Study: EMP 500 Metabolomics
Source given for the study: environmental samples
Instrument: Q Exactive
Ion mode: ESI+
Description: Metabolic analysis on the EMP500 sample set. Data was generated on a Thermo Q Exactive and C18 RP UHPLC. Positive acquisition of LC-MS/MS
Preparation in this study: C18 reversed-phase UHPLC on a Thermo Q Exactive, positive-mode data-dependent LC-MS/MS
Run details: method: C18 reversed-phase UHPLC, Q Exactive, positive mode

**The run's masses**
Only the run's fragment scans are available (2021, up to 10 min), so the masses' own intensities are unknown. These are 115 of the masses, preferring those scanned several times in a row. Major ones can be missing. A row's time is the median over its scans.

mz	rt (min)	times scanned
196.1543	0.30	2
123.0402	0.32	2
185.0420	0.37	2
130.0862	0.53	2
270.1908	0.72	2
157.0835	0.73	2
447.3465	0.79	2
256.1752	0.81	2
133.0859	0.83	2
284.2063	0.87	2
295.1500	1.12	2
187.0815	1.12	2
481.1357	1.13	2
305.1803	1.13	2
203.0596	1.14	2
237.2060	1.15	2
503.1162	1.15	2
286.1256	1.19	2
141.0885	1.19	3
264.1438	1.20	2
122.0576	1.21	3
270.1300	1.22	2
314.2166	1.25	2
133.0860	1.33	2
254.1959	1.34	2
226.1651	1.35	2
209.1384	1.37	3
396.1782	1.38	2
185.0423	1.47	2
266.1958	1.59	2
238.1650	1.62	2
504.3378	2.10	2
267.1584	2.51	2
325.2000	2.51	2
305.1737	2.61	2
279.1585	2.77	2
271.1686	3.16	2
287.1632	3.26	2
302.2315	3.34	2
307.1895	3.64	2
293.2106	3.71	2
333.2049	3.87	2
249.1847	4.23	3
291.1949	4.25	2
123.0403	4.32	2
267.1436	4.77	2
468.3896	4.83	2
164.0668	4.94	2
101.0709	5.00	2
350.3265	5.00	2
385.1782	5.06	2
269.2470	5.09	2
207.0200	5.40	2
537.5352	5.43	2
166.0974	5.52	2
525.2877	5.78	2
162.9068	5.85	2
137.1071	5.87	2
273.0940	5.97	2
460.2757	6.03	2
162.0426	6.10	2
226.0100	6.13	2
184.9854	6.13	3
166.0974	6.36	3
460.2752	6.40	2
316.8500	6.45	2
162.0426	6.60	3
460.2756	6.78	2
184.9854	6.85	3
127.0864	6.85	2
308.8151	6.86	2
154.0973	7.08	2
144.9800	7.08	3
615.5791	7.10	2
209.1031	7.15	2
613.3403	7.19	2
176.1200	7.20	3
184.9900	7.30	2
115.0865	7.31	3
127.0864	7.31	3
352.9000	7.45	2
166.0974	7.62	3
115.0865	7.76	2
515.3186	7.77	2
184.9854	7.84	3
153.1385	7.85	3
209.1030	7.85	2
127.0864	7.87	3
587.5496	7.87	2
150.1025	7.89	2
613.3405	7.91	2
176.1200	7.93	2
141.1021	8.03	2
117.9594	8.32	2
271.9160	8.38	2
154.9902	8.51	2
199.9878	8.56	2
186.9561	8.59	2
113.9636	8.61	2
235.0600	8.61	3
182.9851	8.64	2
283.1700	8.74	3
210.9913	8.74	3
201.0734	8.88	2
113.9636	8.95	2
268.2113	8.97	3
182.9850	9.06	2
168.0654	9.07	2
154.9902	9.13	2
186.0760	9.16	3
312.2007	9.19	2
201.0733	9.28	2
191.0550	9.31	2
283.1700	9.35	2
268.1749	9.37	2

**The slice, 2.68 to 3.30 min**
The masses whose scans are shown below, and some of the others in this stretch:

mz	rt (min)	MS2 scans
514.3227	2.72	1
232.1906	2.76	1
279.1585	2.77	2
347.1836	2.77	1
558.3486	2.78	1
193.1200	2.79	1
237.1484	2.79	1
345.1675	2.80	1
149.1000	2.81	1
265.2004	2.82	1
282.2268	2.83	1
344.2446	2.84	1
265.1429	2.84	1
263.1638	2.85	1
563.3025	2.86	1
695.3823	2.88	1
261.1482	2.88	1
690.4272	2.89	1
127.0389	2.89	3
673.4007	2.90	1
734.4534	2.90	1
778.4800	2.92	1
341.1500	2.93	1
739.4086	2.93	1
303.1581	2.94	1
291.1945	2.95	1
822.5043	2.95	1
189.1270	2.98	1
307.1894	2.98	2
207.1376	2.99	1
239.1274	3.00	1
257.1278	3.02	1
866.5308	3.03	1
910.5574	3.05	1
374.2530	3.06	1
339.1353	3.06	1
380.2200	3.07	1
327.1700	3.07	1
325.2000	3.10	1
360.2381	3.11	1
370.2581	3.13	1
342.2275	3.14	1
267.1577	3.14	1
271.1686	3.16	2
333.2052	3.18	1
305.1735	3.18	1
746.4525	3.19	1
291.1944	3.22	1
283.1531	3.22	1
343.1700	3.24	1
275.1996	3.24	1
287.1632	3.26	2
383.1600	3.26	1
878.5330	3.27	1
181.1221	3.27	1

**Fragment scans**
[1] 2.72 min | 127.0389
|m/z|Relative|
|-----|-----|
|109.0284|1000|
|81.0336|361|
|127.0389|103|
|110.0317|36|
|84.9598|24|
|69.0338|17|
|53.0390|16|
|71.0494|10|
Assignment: Composition C6H7O3+; not identified further.
Fragment ions:
  127.0389 C6H7O3+ (precursor)
  109.0284 C6H5O2+ loss of H2O
  81.0336 C5H5O+ loss of CH2O2

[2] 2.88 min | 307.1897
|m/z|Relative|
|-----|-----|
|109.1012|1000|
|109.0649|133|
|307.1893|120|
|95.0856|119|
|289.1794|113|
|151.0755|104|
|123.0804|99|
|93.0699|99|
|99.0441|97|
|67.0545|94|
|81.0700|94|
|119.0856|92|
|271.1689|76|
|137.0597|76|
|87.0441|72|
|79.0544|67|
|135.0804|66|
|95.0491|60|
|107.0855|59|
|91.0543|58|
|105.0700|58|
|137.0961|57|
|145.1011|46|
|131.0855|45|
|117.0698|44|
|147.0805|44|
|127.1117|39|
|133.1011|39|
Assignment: Composition C18H27O4+; not identified further.
Fragment ions:
  307.1893 C18H27O4+ (precursor)
  289.1794 C18H25O3+ loss of H2O
  271.1689 C18H23O2+ loss of 2 H2O
  151.0755 C9H11O2+
  147.0805 C10H11O+
  145.1011 C11H13+
  137.0961 C9H13O+
  137.0597 C8H9O2+
  135.0804 C9H11O+
  131.0855 C10H11+
  123.0804 C8H11O+
  119.0856 C9H11+
  117.0698 C9H9+
  109.1012 C8H13+
  109.0649 C7H9O+
  107.0855 C8H11+
  105.0700 C8H9+
  99.0441 C5H7O2+
  95.0856 C7H11+
  95.0491 C6H7O+
  93.0699 C7H9+
  91.0543 C7H7+
  87.0441 C4H7O2+
  81.0700 C6H9+
  79.0544 C6H7+
  67.0545 C5H7+

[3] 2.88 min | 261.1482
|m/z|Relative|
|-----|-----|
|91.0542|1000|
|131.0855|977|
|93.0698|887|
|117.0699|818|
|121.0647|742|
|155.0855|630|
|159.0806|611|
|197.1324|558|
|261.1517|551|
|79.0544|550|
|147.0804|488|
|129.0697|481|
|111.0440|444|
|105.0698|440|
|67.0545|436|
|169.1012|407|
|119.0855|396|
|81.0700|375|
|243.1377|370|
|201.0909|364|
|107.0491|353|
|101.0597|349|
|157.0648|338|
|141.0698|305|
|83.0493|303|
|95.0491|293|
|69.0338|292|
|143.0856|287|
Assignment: Composition C16H21O3+; not identified further.
Fragment ions:
  243.1377 C16H19O2+ loss of H2O
  201.0909 C13H13O2+ loss of C3H8O
  197.1324 C15H17+ loss of CH2O2 + H2O
  169.1012 C13H13+ loss of C3H8O3
  159.0806 C11H11O+
  157.0648 C11H9O+
  155.0855 C12H11+
  147.0804 C10H11O+
  143.0856 C11H11+
  141.0698 C11H9+
  131.0855 C10H11+
  129.0697 C10H9+
  121.0647 C8H9O+
  119.0855 C9H11+
  117.0699 C9H9+
  111.0440 C6H7O2+
  107.0491 C7H7O+
  105.0698 C8H9+
  101.0597 C5H9O2+
  95.0491 C6H7O+
  93.0698 C7H9+
  91.0542 C7H7+
  83.0493 C5H7O+
  81.0700 C6H9+
  79.0544 C6H7+
  69.0338 C4H5O+
  67.0545 C5H7+

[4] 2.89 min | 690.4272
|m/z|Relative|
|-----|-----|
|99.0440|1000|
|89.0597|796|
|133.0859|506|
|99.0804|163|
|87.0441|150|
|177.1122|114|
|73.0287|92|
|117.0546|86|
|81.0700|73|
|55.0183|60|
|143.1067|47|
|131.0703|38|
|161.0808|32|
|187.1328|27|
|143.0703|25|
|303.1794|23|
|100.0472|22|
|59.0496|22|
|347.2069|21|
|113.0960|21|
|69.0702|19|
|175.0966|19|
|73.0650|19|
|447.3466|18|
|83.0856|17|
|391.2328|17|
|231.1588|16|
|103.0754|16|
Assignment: C31H64NO15+; most likely C31H60O15 as [M+NH4]+. No structure assigned. Likely class: Organooxygen compounds.
Fragment ions:
  177.1122 C8H17O4+
  143.1067 C8H15O2+
  117.0546 C5H9O3+
  99.0804 C6H11O+
  99.0440 C5H7O2+
  89.0597 C4H9O2+
  87.0441 C4H7O2+
  81.0700 C6H9+
  73.0287 C3H5O2+
  55.0183 C3H3O+
Chance of each structure for C31H60O15 [M+NH4]+:
  C#CCOCCOCCOCCOCCOCCOCCOCCOCCOCCOCCOCCOCCOCCOCCO (0.19)
  C=CC(=O)OCCOCCOCCOCCOCCOCCOCCOCCOCCOCCOCCOCCOCCOCC (0.06)
  other (0.75)

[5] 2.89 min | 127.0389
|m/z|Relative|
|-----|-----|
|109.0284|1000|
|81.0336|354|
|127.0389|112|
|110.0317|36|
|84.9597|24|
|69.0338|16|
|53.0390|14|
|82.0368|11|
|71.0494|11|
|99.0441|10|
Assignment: Composition C6H7O3+; not identified further.
Fragment ions:
  127.0389 C6H7O3+ (precursor)
  109.0284 C6H5O2+ loss of H2O
  81.0336 C5H5O+ loss of CH2O2

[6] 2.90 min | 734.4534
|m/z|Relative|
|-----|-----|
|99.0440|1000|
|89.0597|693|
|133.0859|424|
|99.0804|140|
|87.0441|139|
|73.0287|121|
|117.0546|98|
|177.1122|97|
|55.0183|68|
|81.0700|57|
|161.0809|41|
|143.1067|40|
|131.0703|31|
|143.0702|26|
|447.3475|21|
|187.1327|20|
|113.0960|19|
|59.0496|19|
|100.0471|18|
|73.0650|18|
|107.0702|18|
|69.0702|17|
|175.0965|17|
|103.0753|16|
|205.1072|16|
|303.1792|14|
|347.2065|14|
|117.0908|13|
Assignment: C33H68NO16+; most likely C33H64O16 as [M+NH4]+. No structure assigned.
Fragment ions:
  177.1122 C8H17O4+
  161.0809 C7H13O4+
  117.0546 C5H9O3+
  99.0804 C6H11O+
  99.0440 C5H7O2+
  89.0597 C4H9O2+
  87.0441 C4H7O2+
  81.0700 C6H9+
  73.0287 C3H5O2+
  55.0183 C3H3O+

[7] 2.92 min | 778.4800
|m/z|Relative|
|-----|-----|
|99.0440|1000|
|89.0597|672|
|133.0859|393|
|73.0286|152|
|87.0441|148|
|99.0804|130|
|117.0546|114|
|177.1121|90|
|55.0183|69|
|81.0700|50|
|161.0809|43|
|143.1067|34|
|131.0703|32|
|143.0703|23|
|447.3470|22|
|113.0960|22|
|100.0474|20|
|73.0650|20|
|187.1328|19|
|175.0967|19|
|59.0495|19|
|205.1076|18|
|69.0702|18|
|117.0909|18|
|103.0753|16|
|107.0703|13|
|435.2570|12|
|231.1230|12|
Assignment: C35H72NO17+; most likely C35H68O17 as [M+NH4]+. No structure assigned.
Fragment ions:
  177.1121 C8H17O4+
  161.0809 C7H13O4+
  117.0546 C5H9O3+
  99.0804 C6H11O+
  99.0440 C5H7O2+
  89.0597 C4H9O2+
  87.0441 C4H7O2+
  81.0700 C6H9+
  73.0286 C3H5O2+
  55.0183 C3H3O+
Chance of each structure for C35H68O17 [M+NH4]+:
  C#CCOCCOCCOCCOCCOCCOCCOCCOCCOCCOCCOCCOCCOCCOCCOCCOCCO (0.16)
  other (0.84)

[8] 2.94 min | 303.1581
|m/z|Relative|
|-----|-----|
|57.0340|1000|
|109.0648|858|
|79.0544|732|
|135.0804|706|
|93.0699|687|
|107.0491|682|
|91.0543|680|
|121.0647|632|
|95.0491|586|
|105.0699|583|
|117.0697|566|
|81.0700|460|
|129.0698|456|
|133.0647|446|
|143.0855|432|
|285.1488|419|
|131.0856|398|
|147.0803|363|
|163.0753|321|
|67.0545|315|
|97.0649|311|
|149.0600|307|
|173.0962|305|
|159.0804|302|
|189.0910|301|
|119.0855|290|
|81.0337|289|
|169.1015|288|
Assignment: Composition C18H23O4+; not identified further.
Fragment ions:
  285.1488 C18H21O3+ loss of H2O
  189.0910 C12H13O2+
  173.0962 C12H13O+
  169.1015 C13H13+
  163.0753 C10H11O2+
  159.0804 C11H11O+
  149.0600 C9H9O2+
  147.0803 C10H11O+
  143.0855 C11H11+
  135.0804 C9H11O+
  133.0647 C9H9O+
  131.0856 C10H11+
  129.0698 C10H9+
  121.0647 C8H9O+
  119.0855 C9H11+
  117.0697 C9H9+
  109.0648 C7H9O+
  107.0491 C7H7O+
  105.0699 C8H9+
  97.0649 C6H9O+
  95.0491 C6H7O+
  93.0699 C7H9+
  91.0543 C7H7+
  81.0700 C6H9+
  81.0337 C5H5O+
  79.0544 C6H7+
  67.0545 C5H7+
  57.0340 C3H5O+

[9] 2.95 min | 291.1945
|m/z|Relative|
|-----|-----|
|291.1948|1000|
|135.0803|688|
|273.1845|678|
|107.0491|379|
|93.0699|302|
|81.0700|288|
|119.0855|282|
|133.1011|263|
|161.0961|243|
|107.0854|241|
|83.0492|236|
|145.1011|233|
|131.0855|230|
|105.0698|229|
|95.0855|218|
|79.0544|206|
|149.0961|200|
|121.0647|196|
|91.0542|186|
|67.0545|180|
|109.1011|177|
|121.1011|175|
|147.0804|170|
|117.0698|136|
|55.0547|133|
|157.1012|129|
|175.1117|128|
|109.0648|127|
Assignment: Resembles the [M+H-2H2O]+ spectrum of FA 18:2;O3 (m/z 293.2111); the precursor differs by -H2. 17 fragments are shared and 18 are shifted. Ion formula C18H27O3+. The link is tentative.
Fragment ions:
  291.1948 C18H27O3+ (precursor)
  273.1845 C18H25O2+ loss of H2O
  161.0961 C11H13O+
  157.1012 C12H13+
  149.0961 C10H13O+
  147.0804 C10H11O+
  145.1011 C11H13+
  135.0803 C9H11O+
  131.0855 C10H11+
  121.1011 C9H13+
  121.0647 C8H9O+
  119.0855 C9H11+
  117.0698 C9H9+
  109.1011 C8H13+
  109.0648 C7H9O+
  107.0854 C8H11+
  107.0491 C7H7O+
  105.0698 C8H9+
  95.0855 C7H11+
  93.0699 C7H9+
  91.0542 C7H7+
  81.0700 C6H9+
  79.0544 C6H7+
  67.0545 C5H7+
  55.0547 C4H7+

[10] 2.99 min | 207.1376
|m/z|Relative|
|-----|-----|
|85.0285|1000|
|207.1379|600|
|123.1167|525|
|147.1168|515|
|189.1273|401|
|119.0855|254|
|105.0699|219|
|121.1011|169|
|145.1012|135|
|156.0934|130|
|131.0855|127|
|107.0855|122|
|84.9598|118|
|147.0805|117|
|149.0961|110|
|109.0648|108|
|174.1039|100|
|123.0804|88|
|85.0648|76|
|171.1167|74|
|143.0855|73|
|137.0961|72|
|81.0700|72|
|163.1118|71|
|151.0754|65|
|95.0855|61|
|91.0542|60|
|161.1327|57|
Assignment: Composition C13H19O2+; not identified further.
Fragment ions:
  207.1379 C13H19O2+ (precursor)
  189.1273 C13H17O+ loss of H2O
  174.1039 C12H14O+•
  171.1167 C13H15+ loss of 2 H2O
  163.1118 C11H15O+ loss of C2H4O
  161.1327 C12H17+ loss of CH2O2
  156.0934 C12H12+•
  151.0754 C9H11O2+ loss of C4H8
  149.0961 C10H13O+ loss of C3H6O
  147.1168 C11H15+ loss of C2H4O2
  147.0805 C10H11O+ loss of C3H8O
  145.1012 C11H13+ loss of C2H6O2
  143.0855 C11H11+
  137.0961 C9H13O+ loss of C4H6O
  131.0855 C10H11+ loss of C3H8O2
  123.1167 C9H15+ loss of C4H4O2
  123.0804 C8H11O+ loss of C5H8O
  121.1011 C9H13+ loss of C4H6O2
  119.0855 C9H11+ loss of C4H8O2
  109.0648 C7H9O+ loss of C6H10O
  107.0855 C8H11+
  105.0699 C8H9+
  95.0855 C7H11+
  91.0542 C7H7+
  85.0648 C5H9O+
  85.0285 C4H5O2+
  81.0700 C6H9+

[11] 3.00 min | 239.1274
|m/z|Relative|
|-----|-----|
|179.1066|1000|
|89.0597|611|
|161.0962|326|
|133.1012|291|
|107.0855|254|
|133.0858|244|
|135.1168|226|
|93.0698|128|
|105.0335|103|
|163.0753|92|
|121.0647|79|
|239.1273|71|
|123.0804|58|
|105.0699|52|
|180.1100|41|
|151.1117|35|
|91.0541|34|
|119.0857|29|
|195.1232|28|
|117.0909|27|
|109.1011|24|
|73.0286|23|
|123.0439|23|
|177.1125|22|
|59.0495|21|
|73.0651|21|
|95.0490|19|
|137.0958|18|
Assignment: Level 3: related to the [M+H]+ ion of Loliolide, CC1(C)CC(O)CC2(C)OC(=O)C=C12, with +C2H2O (+42.0106 Da). (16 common, 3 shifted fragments) Likely C13H18O4, observed as [M+H]+. The link is tentative.
Fragment ions:
  239.1273 C13H19O4+ (precursor)
  179.1066 C11H15O2+ loss of C2H4O2
  163.0753 C10H11O2+ loss of C3H8O2
  161.0962 C11H13O+ loss of C2H6O3
  151.1117 C10H15O+ loss of C3H4O3
  137.0958 C9H13O+
  135.1168 C10H15+
  123.0804 C8H11O+
  123.0439 C7H7O2+
  121.0647 C8H9O+
  119.0857 C9H11+
  109.1011 C8H13+
  107.0855 C8H11+
  105.0699 C8H9+
  95.0490 C6H7O+
  93.0698 C7H9+
  91.0541 C7H7+

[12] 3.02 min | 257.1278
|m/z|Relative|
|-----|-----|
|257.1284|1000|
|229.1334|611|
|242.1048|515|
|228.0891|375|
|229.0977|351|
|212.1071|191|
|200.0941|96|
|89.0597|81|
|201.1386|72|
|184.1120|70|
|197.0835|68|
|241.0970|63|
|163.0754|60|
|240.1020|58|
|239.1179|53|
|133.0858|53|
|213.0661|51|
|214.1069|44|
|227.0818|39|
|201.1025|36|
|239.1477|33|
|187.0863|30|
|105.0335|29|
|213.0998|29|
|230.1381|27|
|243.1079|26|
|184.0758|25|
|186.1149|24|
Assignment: Composition C15H17N2O2+; not identified further.
Fragment ions:
  257.1284 C15H17N2O2+ (precursor)
  242.1048 C14H14N2O2+•
  241.0970 C14H13N2O2+ loss of CH4
  240.1020 C15H14NO2+ loss of NH3
  239.1179 C15H15N2O+ loss of H2O
  229.1334 C14H17N2O+ loss of CO
  229.0977 C13H13N2O2+ loss of C2H4
  228.0891 C13H12N2O2+•
  227.0818 C13H11N2O2+ loss of C2H6
  213.0661 C12H9N2O2+ loss of C3H8
  212.1071 C14H14NO+ loss of CH3NO
  201.1386 C13H17N2+ loss of C2O2
  201.1025 C12H13N2O+ loss of C3H4O
  200.0941 C12H12N2O+•
  197.0835 C13H11NO+•
  187.0863 C11H11N2O+ loss of C4H6O
  184.1120 C13H14N+ loss of C2H3NO2
  184.0758 C12H10NO+ loss of C3H7NO
  163.0754 C10H11O2+ loss of C5H6N2
  105.0335 C7H5O+

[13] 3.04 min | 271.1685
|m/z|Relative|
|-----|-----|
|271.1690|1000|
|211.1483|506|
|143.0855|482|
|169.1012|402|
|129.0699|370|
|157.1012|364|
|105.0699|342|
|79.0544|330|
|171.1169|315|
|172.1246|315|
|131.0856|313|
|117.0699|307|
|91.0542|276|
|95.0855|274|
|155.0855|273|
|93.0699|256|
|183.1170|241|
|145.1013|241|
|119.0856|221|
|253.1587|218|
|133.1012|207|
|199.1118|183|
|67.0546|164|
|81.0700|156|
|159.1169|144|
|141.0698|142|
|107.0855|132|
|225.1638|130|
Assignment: Composition C18H23O2+; not identified further.
Fragment ions:
  271.1690 C18H23O2+ (precursor)
  253.1587 C18H21O+ loss of H2O
  225.1638 C17H21+ loss of CH2O2
  211.1483 C16H19+ loss of C2H4O2
  199.1118 C14H15O+ loss of C4H8O
  183.1170 C14H15+ loss of C4H8O2
  172.1246 C13H16+•
  171.1169 C13H15+
  169.1012 C13H13+
  159.1169 C12H15+
  157.1012 C12H13+
  155.0855 C12H11+
  145.1013 C11H13+
  143.0855 C11H11+
  141.0698 C11H9+
  131.0856 C10H11+
  129.0699 C10H9+
  119.0856 C9H11+
  117.0699 C9H9+
  107.0855 C8H11+
  105.0699 C8H9+
  95.0855 C7H11+
  93.0699 C7H9+
  91.0542 C7H7+
  81.0700 C6H9+
  79.0544 C6H7+
  67.0546 C5H7+

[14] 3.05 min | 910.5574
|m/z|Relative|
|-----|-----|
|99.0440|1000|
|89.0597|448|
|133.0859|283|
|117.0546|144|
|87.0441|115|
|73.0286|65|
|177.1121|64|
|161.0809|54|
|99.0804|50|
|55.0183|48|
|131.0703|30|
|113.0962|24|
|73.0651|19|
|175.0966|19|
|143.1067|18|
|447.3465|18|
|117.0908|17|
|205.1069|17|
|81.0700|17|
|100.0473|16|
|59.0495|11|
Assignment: Low-mass fragments fit 117.0546 C5H9O3+, 89.0597 C4H9O2+, 87.0441 C4H7O2+, 73.0286 C3H5O2+. Possible markers: 89.0597 (polyethylene glycol unit). Formula: undetermined. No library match.

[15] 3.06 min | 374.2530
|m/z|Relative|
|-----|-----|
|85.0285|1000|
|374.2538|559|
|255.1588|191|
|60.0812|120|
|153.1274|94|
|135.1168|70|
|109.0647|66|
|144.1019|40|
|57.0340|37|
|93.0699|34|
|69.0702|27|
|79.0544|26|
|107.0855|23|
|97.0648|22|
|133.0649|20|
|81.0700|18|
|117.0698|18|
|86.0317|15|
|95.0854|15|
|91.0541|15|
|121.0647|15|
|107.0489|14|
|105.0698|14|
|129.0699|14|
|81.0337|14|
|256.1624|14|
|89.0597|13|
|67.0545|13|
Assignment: acylcarnitine; CAR 12:1;O2; C19H35NO6; [M+H]+.
Fragment ions:
  374.2538 C19H36NO6+ (precursor)
  255.1588 C14H23O4+
  153.1274 C10H17O+
  144.1019 C7H14NO2+
  135.1168 C10H15+
  109.0647 C7H9O+
  85.0285 C4H5O2+
  60.0812 C3H10N+

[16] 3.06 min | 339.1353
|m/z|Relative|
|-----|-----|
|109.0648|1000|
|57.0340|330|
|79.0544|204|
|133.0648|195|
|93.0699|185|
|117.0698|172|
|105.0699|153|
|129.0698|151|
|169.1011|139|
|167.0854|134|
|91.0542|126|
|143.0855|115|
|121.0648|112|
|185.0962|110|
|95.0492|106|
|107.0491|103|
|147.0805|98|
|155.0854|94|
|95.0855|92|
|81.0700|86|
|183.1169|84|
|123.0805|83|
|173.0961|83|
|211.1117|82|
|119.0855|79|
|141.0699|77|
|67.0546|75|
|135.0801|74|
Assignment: Low-mass fragments fit 169.1011 C13H13+, 155.0854 C12H11+, 143.0855 C11H11+, 141.0699 C11H9+, 129.0698 C10H9+, 123.0805 C8H11O+, 121.0648 C8H9O+, 119.0855 C9H11+, 117.0698 C9H9+, 109.0648 C7H9O+, 105.0699 C8H9+, 95.0855 C7H11+, 95.0492 C6H7O+, 93.0699 C7H9+, 91.0542 C7H7+, 81.0700 C6H9+, 79.0544 C6H7+, 67.0546 C5H7+, 57.0340 C3H5O+. Tentative formulas, best first: C17H24O5P+, score 0.17. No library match.

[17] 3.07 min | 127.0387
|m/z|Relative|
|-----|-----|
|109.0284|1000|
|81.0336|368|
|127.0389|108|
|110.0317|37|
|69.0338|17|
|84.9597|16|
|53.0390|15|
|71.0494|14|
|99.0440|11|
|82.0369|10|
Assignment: Composition C6H7O3+; not identified further.
Fragment ions:
  127.0389 C6H7O3+ (precursor)
  109.0284 C6H5O2+ loss of H2O
  81.0336 C5H5O+ loss of CH2O2

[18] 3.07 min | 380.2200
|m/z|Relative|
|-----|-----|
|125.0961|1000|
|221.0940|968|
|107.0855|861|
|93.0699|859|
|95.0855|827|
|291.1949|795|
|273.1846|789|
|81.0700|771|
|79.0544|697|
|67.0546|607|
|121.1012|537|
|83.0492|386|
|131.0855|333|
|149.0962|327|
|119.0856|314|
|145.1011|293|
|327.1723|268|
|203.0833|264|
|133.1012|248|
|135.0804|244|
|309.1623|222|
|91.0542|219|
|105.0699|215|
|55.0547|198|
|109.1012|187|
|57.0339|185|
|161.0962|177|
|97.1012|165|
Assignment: Low-mass fragments fit 149.0962 C10H13O+, 145.1011 C11H13+, 131.0855 C10H11+, 125.0961 C8H13O+, 121.1012 C9H13+, 119.0856 C9H11+, 109.1012 C8H13+, 107.0855 C8H11+, 105.0699 C8H9+, 97.1012 C7H13+, 95.0855 C7H11+, 93.0699 C7H9+, 91.0542 C7H7+, 83.0492 C5H7O+, 81.0700 C6H9+, 79.0544 C6H7+, 67.0546 C5H7+, 57.0339 C3H5O+, 55.0547 C4H7+. Possible markers: 91.0542 (benzyl or tropylium). Formula: undetermined. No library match.

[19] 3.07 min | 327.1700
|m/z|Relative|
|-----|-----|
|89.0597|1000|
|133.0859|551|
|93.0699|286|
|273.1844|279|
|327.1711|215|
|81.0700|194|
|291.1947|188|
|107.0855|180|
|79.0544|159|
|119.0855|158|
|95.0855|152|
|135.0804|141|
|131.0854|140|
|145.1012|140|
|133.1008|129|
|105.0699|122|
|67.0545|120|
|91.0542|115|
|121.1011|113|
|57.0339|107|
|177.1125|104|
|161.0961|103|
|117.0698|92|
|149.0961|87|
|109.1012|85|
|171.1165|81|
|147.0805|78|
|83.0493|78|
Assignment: Best ion formula, uncertain: C18H28ClO3+.
Fragment ions:
  327.1711 C18H28ClO3+ (precursor)
  291.1947 C18H27O3+ loss of HCl
  273.1844 C18H25O2+
  171.1165 C13H15+
  161.0961 C11H13O+
  149.0961 C10H13O+
  147.0805 C10H11O+
  145.1012 C11H13+
  135.0804 C9H11O+
  131.0854 C10H11+
  121.1011 C9H13+
  119.0855 C9H11+
  117.0698 C9H9+
  109.1012 C8H13+
  107.0855 C8H11+
  105.0699 C8H9+
  95.0855 C7H11+
  93.0699 C7H9+
  91.0542 C7H7+
  83.0493 C5H7O+
  81.0700 C6H9+
  79.0544 C6H7+
  67.0545 C5H7+
  57.0339 C3H5O+

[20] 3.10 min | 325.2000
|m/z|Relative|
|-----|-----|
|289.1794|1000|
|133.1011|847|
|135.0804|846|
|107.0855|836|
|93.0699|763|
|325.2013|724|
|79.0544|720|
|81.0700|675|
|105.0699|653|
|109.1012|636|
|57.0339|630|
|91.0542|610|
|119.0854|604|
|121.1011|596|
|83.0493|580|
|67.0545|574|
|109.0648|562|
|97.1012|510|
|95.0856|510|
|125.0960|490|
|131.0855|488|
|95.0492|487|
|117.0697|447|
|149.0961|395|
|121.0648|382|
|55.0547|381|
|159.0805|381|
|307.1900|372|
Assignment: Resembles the [M+H-H2O]+ spectrum of FA 18:3;O2 (m/z 293.2111); the precursor differs by +O2. (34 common, 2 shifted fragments) That gives C18H29O5+. Most simply two more oxygens, position undetermined. The formula is firmer than the structure.
Fragment ions:
  325.2013 C18H29O5+ (precursor)
  307.1900 C18H27O4+ loss of H2O
  149.0961 C10H13O+
  135.0804 C9H11O+
  131.0855 C10H11+
  125.0960 C8H13O+
  121.1011 C9H13+
  121.0648 C8H9O+
  119.0854 C9H11+
  117.0697 C9H9+
  109.1012 C8H13+
  109.0648 C7H9O+
  107.0855 C8H11+
  105.0699 C8H9+
  97.1012 C7H13+
  95.0856 C7H11+
  95.0492 C6H7O+
  93.0699 C7H9+
  91.0542 C7H7+
  83.0493 C5H7O+
  81.0700 C6H9+
  79.0544 C6H7+
  67.0545 C5H7+
  57.0339 C3H5O+
  55.0547 C4H7+

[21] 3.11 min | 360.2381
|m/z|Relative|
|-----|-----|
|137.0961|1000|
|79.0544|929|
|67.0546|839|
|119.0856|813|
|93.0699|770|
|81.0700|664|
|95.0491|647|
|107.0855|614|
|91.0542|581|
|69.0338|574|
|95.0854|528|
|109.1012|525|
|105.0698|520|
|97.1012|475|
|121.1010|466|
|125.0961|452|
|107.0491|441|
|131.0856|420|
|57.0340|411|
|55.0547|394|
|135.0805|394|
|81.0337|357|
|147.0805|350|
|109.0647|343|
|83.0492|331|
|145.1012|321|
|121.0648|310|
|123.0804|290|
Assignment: C18H34NO6+; most likely C18H30O6 as [M+NH4]+. No structure assigned.
Fragment ions:
  147.0805 C10H11O+
  145.1012 C11H13+
  137.0961 C9H13O+
  135.0805 C9H11O+
  131.0856 C10H11+
  125.0961 C8H13O+
  123.0804 C8H11O+
  121.1010 C9H13+
  121.0648 C8H9O+
  119.0856 C9H11+
  109.1012 C8H13+
  109.0647 C7H9O+
  107.0855 C8H11+
  107.0491 C7H7O+
  105.0698 C8H9+
  97.1012 C7H13+
  95.0854 C7H11+
  95.0491 C6H7O+
  93.0699 C7H9+
  91.0542 C7H7+
  83.0492 C5H7O+
  81.0700 C6H9+
  81.0337 C5H5O+
  79.0544 C6H7+
  69.0338 C4H5O+
  67.0546 C5H7+
  57.0340 C3H5O+
  55.0547 C4H7+

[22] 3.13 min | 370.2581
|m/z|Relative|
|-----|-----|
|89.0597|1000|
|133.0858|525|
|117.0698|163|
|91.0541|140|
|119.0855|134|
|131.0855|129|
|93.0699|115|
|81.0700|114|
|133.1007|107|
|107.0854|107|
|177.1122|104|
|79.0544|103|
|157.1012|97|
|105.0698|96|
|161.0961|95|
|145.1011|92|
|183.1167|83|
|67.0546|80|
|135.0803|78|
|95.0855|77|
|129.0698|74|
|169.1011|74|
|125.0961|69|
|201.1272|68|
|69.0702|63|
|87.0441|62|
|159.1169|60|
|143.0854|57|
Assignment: Composition C20H36NO5+; not identified further.
Fragment ions:
  201.1272 C14H17O+
  183.1167 C14H15+
  169.1011 C13H13+
  161.0961 C11H13O+
  159.1169 C12H15+
  157.1012 C12H13+
  145.1011 C11H13+
  143.0854 C11H11+
  135.0803 C9H11O+
  131.0855 C10H11+
  129.0698 C10H9+
  125.0961 C8H13O+
  119.0855 C9H11+
  117.0698 C9H9+
  107.0854 C8H11+
  105.0698 C8H9+
  95.0855 C7H11+
  93.0699 C7H9+
  91.0541 C7H7+
  87.0441 C4H7O2+
  81.0700 C6H9+
  79.0544 C6H7+
  69.0702 C5H9+
  67.0546 C5H7+

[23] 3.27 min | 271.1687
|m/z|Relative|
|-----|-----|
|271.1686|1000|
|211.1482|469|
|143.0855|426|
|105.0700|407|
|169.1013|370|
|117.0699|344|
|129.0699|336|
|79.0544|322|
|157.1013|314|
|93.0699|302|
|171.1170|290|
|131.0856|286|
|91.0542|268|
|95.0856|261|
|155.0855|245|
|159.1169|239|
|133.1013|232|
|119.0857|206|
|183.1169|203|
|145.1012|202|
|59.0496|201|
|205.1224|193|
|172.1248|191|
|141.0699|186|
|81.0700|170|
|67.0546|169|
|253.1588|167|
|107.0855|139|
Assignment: Composition C18H23O2+; not identified further.
Fragment ions:
  271.1686 C18H23O2+ (precursor)
  253.1588 C18H21O+ loss of H2O
  211.1482 C16H19+ loss of C2H4O2
  205.1224 C13H17O2+ loss of C5H6
  183.1169 C14H15+ loss of C4H8O2
  172.1248 C13H16+•
  171.1170 C13H15+
  169.1013 C13H13+
  159.1169 C12H15+
  157.1013 C12H13+
  155.0855 C12H11+
  145.1012 C11H13+
  143.0855 C11H11+
  141.0699 C11H9+
  131.0856 C10H11+
  129.0699 C10H9+
  119.0857 C9H11+
  117.0699 C9H9+
  107.0855 C8H11+
  105.0700 C8H9+
  95.0856 C7H11+
  93.0699 C7H9+
  91.0542 C7H7+
  81.0700 C6H9+
  79.0544 C6H7+
  67.0546 C5H7+
  59.0496 C3H7O+

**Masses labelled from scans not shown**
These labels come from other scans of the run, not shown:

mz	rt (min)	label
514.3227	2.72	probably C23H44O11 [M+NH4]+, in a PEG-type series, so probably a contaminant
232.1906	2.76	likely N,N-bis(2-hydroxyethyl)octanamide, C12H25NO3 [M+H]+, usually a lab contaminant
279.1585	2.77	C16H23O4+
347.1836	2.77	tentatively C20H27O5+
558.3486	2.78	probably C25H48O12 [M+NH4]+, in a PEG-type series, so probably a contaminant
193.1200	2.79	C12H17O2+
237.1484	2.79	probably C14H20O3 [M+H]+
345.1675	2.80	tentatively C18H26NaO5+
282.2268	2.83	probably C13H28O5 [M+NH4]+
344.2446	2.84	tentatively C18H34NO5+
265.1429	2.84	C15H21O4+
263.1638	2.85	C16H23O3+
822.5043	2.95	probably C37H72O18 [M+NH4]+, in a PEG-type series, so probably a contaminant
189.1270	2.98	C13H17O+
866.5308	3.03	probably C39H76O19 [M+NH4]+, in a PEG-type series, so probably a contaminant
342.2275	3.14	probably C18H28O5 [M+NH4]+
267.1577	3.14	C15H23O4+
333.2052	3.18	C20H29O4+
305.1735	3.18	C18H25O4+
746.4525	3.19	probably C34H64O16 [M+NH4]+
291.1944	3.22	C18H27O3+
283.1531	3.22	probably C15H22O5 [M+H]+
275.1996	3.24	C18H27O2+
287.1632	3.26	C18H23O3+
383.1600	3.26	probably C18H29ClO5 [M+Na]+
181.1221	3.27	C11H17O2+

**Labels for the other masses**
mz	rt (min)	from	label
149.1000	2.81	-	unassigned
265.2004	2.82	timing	probably [M+H]+ of the molecule that gives 282.2268 (C13H28O5)
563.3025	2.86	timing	probably [M+Na]+ of the molecule that gives 558.3486 (C25H48O12), in a PEG-type series, so probably a contaminant
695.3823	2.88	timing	probably [M+Na]+ of the molecule that gives 690.4272 (C31H60O15), in a PEG-type series, so probably a contaminant
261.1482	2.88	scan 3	C16H21O3+
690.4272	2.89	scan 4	probably C31H60O15 [M+NH4]+, in a PEG-type series, so probably a contaminant
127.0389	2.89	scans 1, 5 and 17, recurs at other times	C6H7O3+ (perhaps background, or a peak's tail)
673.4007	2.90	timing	probably [M+H]+ of the molecule that gives 690.4272 (C31H60O15), in a PEG-type series, so probably a contaminant
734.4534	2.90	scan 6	probably C33H64O16 [M+NH4]+, in a PEG-type series, so probably a contaminant
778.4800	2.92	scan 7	probably C35H68O17 [M+NH4]+, in a PEG-type series, so probably a contaminant
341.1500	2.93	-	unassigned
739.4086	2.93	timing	probably [M+Na]+ of the molecule that gives 734.4534 (C33H64O16), in a PEG-type series, so probably a contaminant
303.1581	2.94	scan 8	C18H23O4+
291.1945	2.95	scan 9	C18H27O3+
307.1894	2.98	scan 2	C18H27O4+
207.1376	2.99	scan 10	C13H19O2+
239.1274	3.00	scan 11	probably C13H18O4 [M+H]+
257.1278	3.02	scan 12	C15H17N2O2+
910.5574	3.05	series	likely an ethoxylated polymer, one of a series 44.026 Da apart in neutral mass
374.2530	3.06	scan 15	CAR 12:1;O2, C19H35NO6 [M+H]+
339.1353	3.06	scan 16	unassigned
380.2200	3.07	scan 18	unassigned
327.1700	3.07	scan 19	tentatively C18H28ClO3+
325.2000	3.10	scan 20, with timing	probably [M+H-H2O]+ of the molecule that gives 360.2381 (C18H30O6)
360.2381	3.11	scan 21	probably C18H30O6 [M+NH4]+
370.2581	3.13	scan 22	C20H36NO5+
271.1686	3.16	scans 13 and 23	C18H23O2+
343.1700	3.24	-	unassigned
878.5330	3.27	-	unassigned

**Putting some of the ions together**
- At 2.78 min, 2 masses probably come from one molecule, C25H48O12, in a PEG-type series, so probably a contaminant: 558.3486 [M+NH4]+ and 563.3025 [M+Na]+.
- At 2.83 min, 2 masses probably come from one molecule, C13H28O5: 282.2268 [M+NH4]+ and 265.2004 [M+H]+.
- At 2.89 min, 3 masses probably come from one molecule, C31H60O15, in a PEG-type series, so probably a contaminant: 690.4272 [M+NH4]+, 673.4007 [M+H]+ and 695.3823 [M+Na]+.
- At 2.90 min, 2 masses probably come from one molecule, C33H64O16, in a PEG-type series, so probably a contaminant: 734.4534 [M+NH4]+ and 739.4086 [M+Na]+.
- At 3.11 min, 2 masses probably come from one molecule, C18H30O6: 360.2381 [M+NH4]+ and 325.2000 [M+H-H2O]+.